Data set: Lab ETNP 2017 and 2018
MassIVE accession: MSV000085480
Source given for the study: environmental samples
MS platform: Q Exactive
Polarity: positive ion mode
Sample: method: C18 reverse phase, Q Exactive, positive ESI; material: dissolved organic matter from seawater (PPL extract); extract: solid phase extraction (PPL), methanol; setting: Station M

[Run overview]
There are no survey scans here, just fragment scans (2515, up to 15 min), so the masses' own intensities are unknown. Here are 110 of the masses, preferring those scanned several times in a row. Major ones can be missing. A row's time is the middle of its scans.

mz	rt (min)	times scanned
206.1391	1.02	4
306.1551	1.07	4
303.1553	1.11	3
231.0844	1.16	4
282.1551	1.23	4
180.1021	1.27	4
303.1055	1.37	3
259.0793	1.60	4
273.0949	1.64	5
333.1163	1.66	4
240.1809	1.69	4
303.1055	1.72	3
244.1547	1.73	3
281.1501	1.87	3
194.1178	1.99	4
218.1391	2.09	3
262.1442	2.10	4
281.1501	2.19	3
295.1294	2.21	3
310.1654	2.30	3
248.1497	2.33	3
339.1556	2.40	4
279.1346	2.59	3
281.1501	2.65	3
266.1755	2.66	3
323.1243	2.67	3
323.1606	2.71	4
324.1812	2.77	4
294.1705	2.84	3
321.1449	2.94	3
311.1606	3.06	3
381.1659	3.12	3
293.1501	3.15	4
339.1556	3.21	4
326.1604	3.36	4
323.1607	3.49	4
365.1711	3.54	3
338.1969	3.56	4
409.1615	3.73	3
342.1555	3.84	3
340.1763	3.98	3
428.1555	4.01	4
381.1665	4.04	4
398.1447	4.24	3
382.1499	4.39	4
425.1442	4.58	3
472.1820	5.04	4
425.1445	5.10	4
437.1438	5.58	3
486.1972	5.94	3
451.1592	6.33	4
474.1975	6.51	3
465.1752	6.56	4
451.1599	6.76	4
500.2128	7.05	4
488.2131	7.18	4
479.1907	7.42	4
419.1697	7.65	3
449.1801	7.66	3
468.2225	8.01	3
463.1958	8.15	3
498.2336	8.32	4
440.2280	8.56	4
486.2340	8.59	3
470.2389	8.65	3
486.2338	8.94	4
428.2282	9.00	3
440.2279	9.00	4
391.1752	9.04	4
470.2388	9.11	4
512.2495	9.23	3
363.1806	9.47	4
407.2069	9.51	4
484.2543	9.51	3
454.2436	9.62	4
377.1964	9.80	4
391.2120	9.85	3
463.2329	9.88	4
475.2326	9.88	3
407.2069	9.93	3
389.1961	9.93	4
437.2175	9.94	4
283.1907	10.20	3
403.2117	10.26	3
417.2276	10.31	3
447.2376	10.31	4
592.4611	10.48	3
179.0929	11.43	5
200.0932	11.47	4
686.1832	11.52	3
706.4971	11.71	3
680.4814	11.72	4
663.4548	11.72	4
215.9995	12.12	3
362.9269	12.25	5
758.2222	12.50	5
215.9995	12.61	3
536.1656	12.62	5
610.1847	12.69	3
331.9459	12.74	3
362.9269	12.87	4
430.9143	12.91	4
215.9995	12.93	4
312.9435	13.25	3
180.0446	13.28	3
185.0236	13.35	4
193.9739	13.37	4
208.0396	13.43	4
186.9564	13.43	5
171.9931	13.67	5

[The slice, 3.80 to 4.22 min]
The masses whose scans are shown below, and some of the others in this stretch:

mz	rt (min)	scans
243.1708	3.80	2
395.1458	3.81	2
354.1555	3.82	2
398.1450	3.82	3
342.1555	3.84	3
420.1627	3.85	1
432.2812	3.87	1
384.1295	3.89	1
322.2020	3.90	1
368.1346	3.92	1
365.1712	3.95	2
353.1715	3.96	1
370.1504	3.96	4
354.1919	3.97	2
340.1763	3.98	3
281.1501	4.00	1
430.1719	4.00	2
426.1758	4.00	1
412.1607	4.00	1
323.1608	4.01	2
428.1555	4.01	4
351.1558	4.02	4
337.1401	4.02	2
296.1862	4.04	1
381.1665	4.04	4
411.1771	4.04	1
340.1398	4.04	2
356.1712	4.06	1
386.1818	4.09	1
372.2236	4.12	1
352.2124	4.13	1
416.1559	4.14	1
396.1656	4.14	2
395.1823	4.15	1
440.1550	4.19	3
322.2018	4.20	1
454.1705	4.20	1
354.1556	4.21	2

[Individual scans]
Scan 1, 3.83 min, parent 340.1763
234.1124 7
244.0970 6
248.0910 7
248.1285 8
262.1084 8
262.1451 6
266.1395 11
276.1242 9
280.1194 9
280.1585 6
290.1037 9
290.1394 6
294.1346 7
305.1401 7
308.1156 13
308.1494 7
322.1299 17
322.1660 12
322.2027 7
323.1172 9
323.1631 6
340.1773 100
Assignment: Tentative composition C17H26NO6+. This ion alone may not settle the call.
Peak assignments:
  m/z 340.1773 C17H26NO6+ (precursor)
  m/z 322.1660 C17H24NO5+ loss of H2O
  m/z 308.1494 C16H22NO5+ loss of CH4O
  m/z 305.1401 C17H21O5+ loss of H2O + NH3
  m/z 294.1346 C15H20NO5+ loss of C2H6O
  m/z 290.1394 C16H20NO4+
  m/z 280.1194 C14H18NO5+ loss of C3H8O
  m/z 276.1242 C15H18NO4+
  m/z 266.1395 C14H20NO4+ loss of C3H6O2
  m/z 262.1451 C15H20NO3+ loss of C2H6O3
  m/z 262.1084 C14H16NO4+
  m/z 248.1285 C14H18NO3+ loss of C3H8O3
  m/z 244.0970 C14H14NO3+
  m/z 234.1124 C13H16NO3+

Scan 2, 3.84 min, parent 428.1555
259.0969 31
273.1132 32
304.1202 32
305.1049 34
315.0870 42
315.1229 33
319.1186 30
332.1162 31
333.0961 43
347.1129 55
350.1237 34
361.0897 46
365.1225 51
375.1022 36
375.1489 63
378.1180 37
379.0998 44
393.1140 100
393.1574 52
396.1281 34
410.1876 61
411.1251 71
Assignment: The ion is C19H26NO10+.
Peak assignments:
  m/z 396.1281 C18H22NO9+ loss of CH4O
  m/z 378.1180 C18H20NO8+
  m/z 365.1225 C18H21O8+ loss of CH5NO2
  m/z 350.1237 C17H20NO7+ loss of C2H6O3
  m/z 347.1129 C18H19O7+
  m/z 333.0961 C17H17O7+
  m/z 319.1186 C17H19O6+
  m/z 315.1229 C18H19O5+
  m/z 315.0870 C17H15O6+
  m/z 273.1132 C16H17O4+
  m/z 259.0969 C15H15O4+

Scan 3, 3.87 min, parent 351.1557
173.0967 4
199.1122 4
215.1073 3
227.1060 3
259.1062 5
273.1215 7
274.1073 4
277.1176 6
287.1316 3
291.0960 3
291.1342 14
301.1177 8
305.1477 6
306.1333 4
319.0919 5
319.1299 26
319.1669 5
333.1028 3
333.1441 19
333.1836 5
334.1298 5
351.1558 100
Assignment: The ion is C17H23N2O6+. This scan alone may not settle the call.
Peak assignments:
  m/z 351.1558 C17H23N2O6+ (precursor)
  m/z 334.1298 C17H20NO6+ loss of NH3
  m/z 333.1441 C17H21N2O5+ loss of H2O
  m/z 319.1299 C16H19N2O5+ loss of CH4O
  m/z 306.1333 C16H20NO5+ loss of CH3NO
  m/z 301.1177 C16H17N2O4+
  m/z 291.1342 C15H19N2O4+ loss of C2H4O2
  m/z 274.1073 C15H16NO4+ loss of C2H7NO2
  m/z 273.1215 C12H19NO6+•
  m/z 259.1062 C11H17NO6+•
  m/z 215.1073 C14H15O2+
  m/z 199.1122 C14H15O+
  m/z 173.0967 C12H13O+

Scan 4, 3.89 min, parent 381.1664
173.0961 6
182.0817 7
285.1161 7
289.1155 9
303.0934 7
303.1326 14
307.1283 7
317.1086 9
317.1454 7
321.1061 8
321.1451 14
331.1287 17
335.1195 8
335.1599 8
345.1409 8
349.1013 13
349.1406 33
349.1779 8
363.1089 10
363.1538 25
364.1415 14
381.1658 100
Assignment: Tentative composition C18H25N2O7+. This scan alone may not settle the call.

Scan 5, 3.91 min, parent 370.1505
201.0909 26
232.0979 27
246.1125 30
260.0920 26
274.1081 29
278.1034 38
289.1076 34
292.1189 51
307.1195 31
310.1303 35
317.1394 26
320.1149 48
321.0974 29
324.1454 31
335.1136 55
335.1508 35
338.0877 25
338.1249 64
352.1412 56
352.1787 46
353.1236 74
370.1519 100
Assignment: Tentative composition C17H24NO8+.
Peak assignments:
  m/z 370.1519 C17H24NO8+ (precursor)
  m/z 353.1236 C17H21O8+ loss of NH3
  m/z 338.1249 C16H20NO7+ loss of CH4O
  m/z 335.1136 C17H19O7+ loss of H2O + NH3
  m/z 324.1454 C16H22NO6+ loss of CH2O2
  m/z 321.0974 C16H17O7+
  m/z 292.1189 C15H18NO5+ loss of C2H6O3
  m/z 289.1076 C16H17O5+
  m/z 278.1034 C14H16NO5+ loss of C3H8O3
  m/z 274.1081 C15H16NO4+
  m/z 260.0920 C14H14NO4+
  m/z 246.1125 C14H16NO3+
  m/z 232.0979 C13H14NO3+
  m/z 201.0909 C13H13O2+

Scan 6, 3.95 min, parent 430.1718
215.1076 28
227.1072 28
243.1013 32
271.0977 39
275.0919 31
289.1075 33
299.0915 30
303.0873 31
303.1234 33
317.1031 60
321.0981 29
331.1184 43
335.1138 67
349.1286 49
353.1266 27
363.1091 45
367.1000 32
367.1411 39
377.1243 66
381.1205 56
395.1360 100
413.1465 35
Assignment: Ion C19H28NO10+, likely [M+NH4]+ of C19H24O10; structure open.
Peak assignments:
  m/z 413.1465 C19H25O10+ loss of NH3
  m/z 377.1243 C19H21O8+ loss of 2 H2O + NH3
  m/z 363.1091 C18H19O8+
  m/z 349.1286 C18H21O7+
  m/z 335.1138 C17H19O7+
  m/z 331.1184 C18H19O6+
  m/z 321.0981 C16H17O7+
  m/z 317.1031 C17H17O6+
  m/z 303.1234 C17H19O5+
  m/z 303.0873 C16H15O6+
  m/z 299.0915 C17H15O5+
  m/z 289.1075 C16H17O5+
  m/z 271.0977 C16H15O4+
  m/z 227.1072 C15H15O2+
  m/z 215.1076 C14H15O2+

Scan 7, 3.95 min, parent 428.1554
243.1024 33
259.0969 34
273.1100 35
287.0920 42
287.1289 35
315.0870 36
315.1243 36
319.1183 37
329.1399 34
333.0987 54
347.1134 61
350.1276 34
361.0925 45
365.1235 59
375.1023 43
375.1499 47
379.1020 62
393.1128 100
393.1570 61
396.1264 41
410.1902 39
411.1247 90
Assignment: The ion is C19H26NO10+.
Peak assignments:
  m/z 379.1020 C18H19O9+
  m/z 365.1235 C18H21O8+ loss of CH5NO2
  m/z 361.0925 C18H17O8+
  m/z 347.1134 C18H19O7+
  m/z 333.0987 C17H17O7+
  m/z 319.1183 C17H19O6+
  m/z 315.1243 C18H19O5+
  m/z 315.0870 C17H15O6+
  m/z 287.1289 C17H19O4+
  m/z 287.0920 C16H15O5+
  m/z 259.0969 C15H15O4+
  m/z 243.1024 C15H15O3+

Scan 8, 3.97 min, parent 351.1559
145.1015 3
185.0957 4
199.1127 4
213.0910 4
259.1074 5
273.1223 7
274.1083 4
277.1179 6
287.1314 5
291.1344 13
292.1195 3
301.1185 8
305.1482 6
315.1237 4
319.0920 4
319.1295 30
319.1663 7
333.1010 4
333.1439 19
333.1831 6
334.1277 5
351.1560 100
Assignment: The ion is C17H23N2O6+. This scan alone may not settle the call.
Peak assignments:
  m/z 351.1560 C17H23N2O6+ (precursor)
  m/z 333.1439 C17H21N2O5+ loss of H2O
  m/z 319.1295 C16H19N2O5+ loss of CH4O
  m/z 301.1185 C16H17N2O4+
  m/z 292.1195 C15H18NO5+ loss of C2H5NO
  m/z 291.1344 C15H19N2O4+ loss of C2H4O2
  m/z 277.1179 C14H17N2O4+ loss of C3H6O2
  m/z 274.1083 C15H16NO4+ loss of C2H7NO2
  m/z 259.1074 C14H15N2O3+ loss of C3H8O3
  m/z 213.0910 C14H13O2+
  m/z 199.1127 C14H15O+
  m/z 185.0957 C13H13O+
  m/z 145.1015 C11H13+
Chance of each structure for C17H22N2O6 [M+H]+:
  COCCNC(=O)c1c(-c2ccc(OC)c(OC)c2)noc1C(C)O 11%
  COC(=O)C1=C(Nc2cc(OC)c(OC)cc2C)C(=O)N(CCO)C1 6%
  NC1C2C(CC(=O)O)OCC=C3CN4CCC1(C(=O)C(=O)O)C4CC32 6%
  other 77%

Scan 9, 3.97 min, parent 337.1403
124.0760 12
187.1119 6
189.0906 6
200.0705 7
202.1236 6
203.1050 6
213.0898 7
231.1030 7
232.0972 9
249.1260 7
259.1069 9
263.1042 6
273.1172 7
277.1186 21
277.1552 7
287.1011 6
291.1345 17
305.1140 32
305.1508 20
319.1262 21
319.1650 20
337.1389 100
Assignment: Tentative composition C16H21N2O6+.
Peak assignments:
  m/z 337.1389 C16H21N2O6+ (precursor)
  m/z 305.1140 C15H17N2O5+ loss of CH4O
  m/z 291.1345 C15H19N2O4+ loss of CH2O2
  m/z 277.1186 C14H17N2O4+ loss of C2H4O2
  m/z 232.0972 C13H14NO3+
  m/z 202.1236 C13H16NO+
  m/z 200.0705 C12H10NO2+
  m/z 189.0906 C12H13O2+
  m/z 187.1119 C13H15O+
  m/z 124.0760 C7H10NO+

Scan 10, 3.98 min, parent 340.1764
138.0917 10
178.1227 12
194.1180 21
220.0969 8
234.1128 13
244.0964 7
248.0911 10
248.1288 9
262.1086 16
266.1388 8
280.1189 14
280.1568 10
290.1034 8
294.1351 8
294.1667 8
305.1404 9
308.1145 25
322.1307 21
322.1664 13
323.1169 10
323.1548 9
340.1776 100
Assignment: Tentative composition C17H26NO6+. This scan alone may not settle the call.
Peak assignments:
  m/z 340.1776 C17H26NO6+ (precursor)
  m/z 322.1664 C17H24NO5+ loss of H2O
  m/z 294.1351 C15H20NO5+ loss of C2H6O
  m/z 280.1189 C14H18NO5+ loss of C3H8O
  m/z 266.1388 C14H20NO4+ loss of C3H6O2
  m/z 262.1086 C14H16NO4+
  m/z 248.1288 C14H18NO3+ loss of C3H8O3
  m/z 244.0964 C14H14NO3+
  m/z 234.1128 C13H16NO3+
  m/z 220.0969 C12H14NO3+
  m/z 194.1180 C11H16NO2+
  m/z 178.1227 C11H16NO+

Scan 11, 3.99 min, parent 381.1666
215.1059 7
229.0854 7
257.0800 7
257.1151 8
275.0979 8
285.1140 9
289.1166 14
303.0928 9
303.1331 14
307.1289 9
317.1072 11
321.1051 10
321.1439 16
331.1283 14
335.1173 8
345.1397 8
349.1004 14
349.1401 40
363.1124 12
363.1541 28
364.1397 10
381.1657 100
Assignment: Ion C18H25N2O7+, likely [M+H]+ of C18H24N2O7; structure open. This scan alone may not settle the call.
Peak assignments:
  m/z 381.1657 C18H25N2O7+ (precursor)
  m/z 364.1397 C18H22NO7+ loss of NH3
  m/z 349.1401 C17H21N2O6+ loss of CH4O
  m/z 331.1283 C17H19N2O5+
  m/z 321.1439 C16H21N2O5+ loss of C2H4O2
  m/z 307.1289 C15H19N2O5+ loss of C3H6O2
  m/z 289.1166 C12H19NO7+•
  m/z 229.0854 C14H13O3+

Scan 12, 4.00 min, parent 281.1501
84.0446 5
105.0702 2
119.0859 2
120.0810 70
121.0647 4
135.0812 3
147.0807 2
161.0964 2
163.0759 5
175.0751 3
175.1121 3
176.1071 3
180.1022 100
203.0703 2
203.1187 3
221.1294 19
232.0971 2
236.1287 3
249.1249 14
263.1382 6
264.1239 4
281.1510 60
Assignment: Ion C14H21N2O4+, likely [M+H]+ of C14H20N2O4; structure open.
Peak assignments:
  m/z 281.1510 C14H21N2O4+ (precursor)
  m/z 264.1239 C14H18NO4+ loss of NH3
  m/z 221.1294 C12H17N2O2+ loss of C2H4O2
  m/z 180.1022 C10H14NO2+
  m/z 163.0759 C10H11O2+
  m/z 121.0647 C8H9O+
  m/z 120.0810 C8H10N+
  m/z 84.0446 C4H6NO+
Chance of each structure for C14H20N2O4 [M+H]+:
  COC(=O)C(Cc1ccccc1)NC(=O)C(N)C(C)O (in silico) 17%
  other 83%

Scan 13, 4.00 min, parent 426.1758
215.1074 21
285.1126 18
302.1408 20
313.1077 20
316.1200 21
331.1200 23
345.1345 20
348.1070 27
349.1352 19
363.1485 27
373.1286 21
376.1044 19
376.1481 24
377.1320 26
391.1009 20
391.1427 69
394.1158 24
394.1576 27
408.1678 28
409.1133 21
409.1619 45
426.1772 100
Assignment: Tentative composition C20H28NO9+. This ion alone may not settle the call.

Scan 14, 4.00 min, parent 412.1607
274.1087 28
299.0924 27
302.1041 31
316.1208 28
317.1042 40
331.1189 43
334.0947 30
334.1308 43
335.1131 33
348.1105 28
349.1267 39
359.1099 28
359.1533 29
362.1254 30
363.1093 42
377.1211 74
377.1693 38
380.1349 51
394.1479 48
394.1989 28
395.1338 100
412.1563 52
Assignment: Tentative composition C19H26NO9+. This ion alone may not settle the call.

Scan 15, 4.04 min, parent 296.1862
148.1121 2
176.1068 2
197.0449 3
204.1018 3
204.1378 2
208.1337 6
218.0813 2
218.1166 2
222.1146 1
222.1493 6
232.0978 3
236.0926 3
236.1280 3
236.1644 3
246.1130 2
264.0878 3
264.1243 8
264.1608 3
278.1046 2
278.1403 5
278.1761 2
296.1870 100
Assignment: Tentative composition C16H26NO4+. This scan alone may not settle the call.

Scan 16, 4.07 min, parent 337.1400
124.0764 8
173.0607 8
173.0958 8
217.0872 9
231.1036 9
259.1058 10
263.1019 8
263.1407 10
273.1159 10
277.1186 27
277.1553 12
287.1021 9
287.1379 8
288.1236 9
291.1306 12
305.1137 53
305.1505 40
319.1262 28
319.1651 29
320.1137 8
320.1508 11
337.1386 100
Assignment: The ion is C16H21N2O6+.
Peak assignments:
  m/z 337.1386 C16H21N2O6+ (precursor)
  m/z 320.1137 C16H18NO6+ loss of NH3
  m/z 305.1137 C15H17N2O5+ loss of CH4O
  m/z 287.1021 C15H15N2O4+
  m/z 277.1186 C14H17N2O4+ loss of C2H4O2
  m/z 259.1058 C11H17NO6+•
  m/z 217.0872 C13H13O3+
  m/z 173.0958 C12H13O+
  m/z 173.0607 C11H9O2+
  m/z 124.0764 C7H10NO+

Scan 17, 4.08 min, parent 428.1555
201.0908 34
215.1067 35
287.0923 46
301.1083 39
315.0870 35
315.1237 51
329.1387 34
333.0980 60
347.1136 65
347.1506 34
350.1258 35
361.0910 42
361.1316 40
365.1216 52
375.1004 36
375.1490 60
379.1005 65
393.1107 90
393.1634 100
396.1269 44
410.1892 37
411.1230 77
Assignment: The ion is C19H26NO10+.

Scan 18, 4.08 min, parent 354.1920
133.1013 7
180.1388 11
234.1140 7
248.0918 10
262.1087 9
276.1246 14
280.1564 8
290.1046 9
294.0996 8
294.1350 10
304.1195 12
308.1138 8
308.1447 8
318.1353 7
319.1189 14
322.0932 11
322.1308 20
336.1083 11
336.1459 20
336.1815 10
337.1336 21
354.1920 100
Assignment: Reads as metal adduct ion.

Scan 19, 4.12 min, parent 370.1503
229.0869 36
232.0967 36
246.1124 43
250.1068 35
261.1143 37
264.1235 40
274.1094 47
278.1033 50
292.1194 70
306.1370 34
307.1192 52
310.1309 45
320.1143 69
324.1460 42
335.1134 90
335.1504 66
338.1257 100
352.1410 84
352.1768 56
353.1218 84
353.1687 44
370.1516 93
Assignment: Tentative composition C17H24NO8+.
Peak assignments:
  m/z 370.1516 C17H24NO8+ (precursor)
  m/z 352.1410 C17H22NO7+ loss of H2O
  m/z 335.1134 C17H19O7+ loss of H2O + NH3
  m/z 324.1460 C16H22NO6+ loss of CH2O2
  m/z 320.1143 C16H18NO6+
  m/z 307.1192 C16H19O6+ loss of CH5NO2
  m/z 292.1194 C15H18NO5+ loss of C2H6O3
  m/z 278.1033 C14H16NO5+ loss of C3H8O3
  m/z 264.1235 C14H18NO4+
  m/z 246.1124 C14H16NO3+
  m/z 232.0967 C13H14NO3+
  m/z 229.0869 C14H13O3+

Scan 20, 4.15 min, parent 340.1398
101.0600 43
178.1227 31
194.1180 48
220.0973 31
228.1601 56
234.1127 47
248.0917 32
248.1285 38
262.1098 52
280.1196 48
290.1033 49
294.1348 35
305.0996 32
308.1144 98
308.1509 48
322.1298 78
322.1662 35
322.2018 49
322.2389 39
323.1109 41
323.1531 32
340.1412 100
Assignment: The ion is C16H22NO7+.
Peak assignments:
  m/z 340.1412 C16H22NO7+ (precursor)
  m/z 322.1298 C16H20NO6+ loss of H2O
  m/z 308.1144 C15H18NO6+ loss of CH4O
  m/z 294.1348 C15H20NO5+ loss of CH2O2
  m/z 290.1033 C15H16NO5+
  m/z 248.1285 C14H18NO3+ loss of C2H4O4
  m/z 248.0917 C13H14NO4+ loss of C3H8O3
  m/z 234.1127 C13H16NO3+
  m/z 220.0973 C12H14NO3+
  m/z 194.1180 C11H16NO2+
  m/z 178.1227 C11H16NO+
  m/z 101.0600 C5H9O2+

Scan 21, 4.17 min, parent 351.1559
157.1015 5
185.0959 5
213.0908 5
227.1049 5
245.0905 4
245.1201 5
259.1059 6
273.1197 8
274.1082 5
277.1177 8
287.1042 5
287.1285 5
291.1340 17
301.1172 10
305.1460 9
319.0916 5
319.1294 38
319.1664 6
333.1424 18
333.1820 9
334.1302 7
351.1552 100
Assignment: Tentative composition C17H23N2O6+.
Peak assignments:
  m/z 351.1552 C17H23N2O6+ (precursor)
  m/z 334.1302 C17H20NO6+ loss of NH3
  m/z 319.1294 C16H19N2O5+ loss of CH4O
  m/z 291.1340 C15H19N2O4+ loss of C2H4O2
  m/z 287.1042 C15H15N2O4+
  m/z 277.1177 C14H17N2O4+ loss of C3H6O2
  m/z 274.1082 C15H16NO4+ loss of C2H7NO2
  m/z 259.1059 C11H17NO6+•
  m/z 245.0905 C10H15NO6+•
  m/z 213.0908 C14H13O2+
  m/z 185.0959 C13H13O+
  m/z 157.1015 C12H13+

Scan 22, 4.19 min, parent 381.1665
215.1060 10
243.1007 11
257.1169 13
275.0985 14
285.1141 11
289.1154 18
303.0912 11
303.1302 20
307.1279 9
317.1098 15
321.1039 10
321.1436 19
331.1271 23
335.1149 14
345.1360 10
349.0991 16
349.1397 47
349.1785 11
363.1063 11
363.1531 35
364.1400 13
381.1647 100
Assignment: The ion is C18H25N2O7+. This scan alone may not settle the call.

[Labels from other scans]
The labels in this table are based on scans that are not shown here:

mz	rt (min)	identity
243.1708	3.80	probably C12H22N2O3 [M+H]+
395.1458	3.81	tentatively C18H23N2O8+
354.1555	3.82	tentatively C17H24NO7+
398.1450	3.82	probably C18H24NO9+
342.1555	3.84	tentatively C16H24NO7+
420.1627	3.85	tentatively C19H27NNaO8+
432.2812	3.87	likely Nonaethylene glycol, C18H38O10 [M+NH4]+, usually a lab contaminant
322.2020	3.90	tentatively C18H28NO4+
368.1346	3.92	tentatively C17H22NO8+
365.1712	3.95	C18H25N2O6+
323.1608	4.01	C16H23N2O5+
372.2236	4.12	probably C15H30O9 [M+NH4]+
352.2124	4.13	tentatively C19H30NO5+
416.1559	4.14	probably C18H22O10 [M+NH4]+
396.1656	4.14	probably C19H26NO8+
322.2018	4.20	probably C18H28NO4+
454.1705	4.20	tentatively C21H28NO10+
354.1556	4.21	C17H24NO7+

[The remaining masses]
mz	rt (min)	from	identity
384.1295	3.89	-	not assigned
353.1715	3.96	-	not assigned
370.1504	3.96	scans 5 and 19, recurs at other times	tentatively C17H24NO8+ (perhaps background, or a peak's tail)
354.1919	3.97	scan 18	probably a metal adduct ion
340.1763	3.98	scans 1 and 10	tentatively C17H26NO6+
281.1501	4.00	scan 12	probably C14H20N2O4 [M+H]+
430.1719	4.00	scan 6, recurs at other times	probably C19H24O10 [M+NH4]+ (perhaps background, or a peak's tail)
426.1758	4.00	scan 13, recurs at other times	tentatively C20H28NO9+ (perhaps background, or a peak's tail)
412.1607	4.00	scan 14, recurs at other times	tentatively C19H26NO9+ (perhaps background, or a peak's tail)
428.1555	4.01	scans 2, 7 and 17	C19H26NO10+
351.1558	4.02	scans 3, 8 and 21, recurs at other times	probably C17H23N2O6+ (perhaps background, or a peak's tail)
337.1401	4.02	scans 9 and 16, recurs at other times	tentatively C16H21N2O6+ (perhaps background, or a peak's tail)
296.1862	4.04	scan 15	tentatively C16H26NO4+
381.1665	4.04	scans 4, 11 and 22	probably C18H24N2O7 [M+H]+
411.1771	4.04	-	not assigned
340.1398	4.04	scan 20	C16H22NO7+
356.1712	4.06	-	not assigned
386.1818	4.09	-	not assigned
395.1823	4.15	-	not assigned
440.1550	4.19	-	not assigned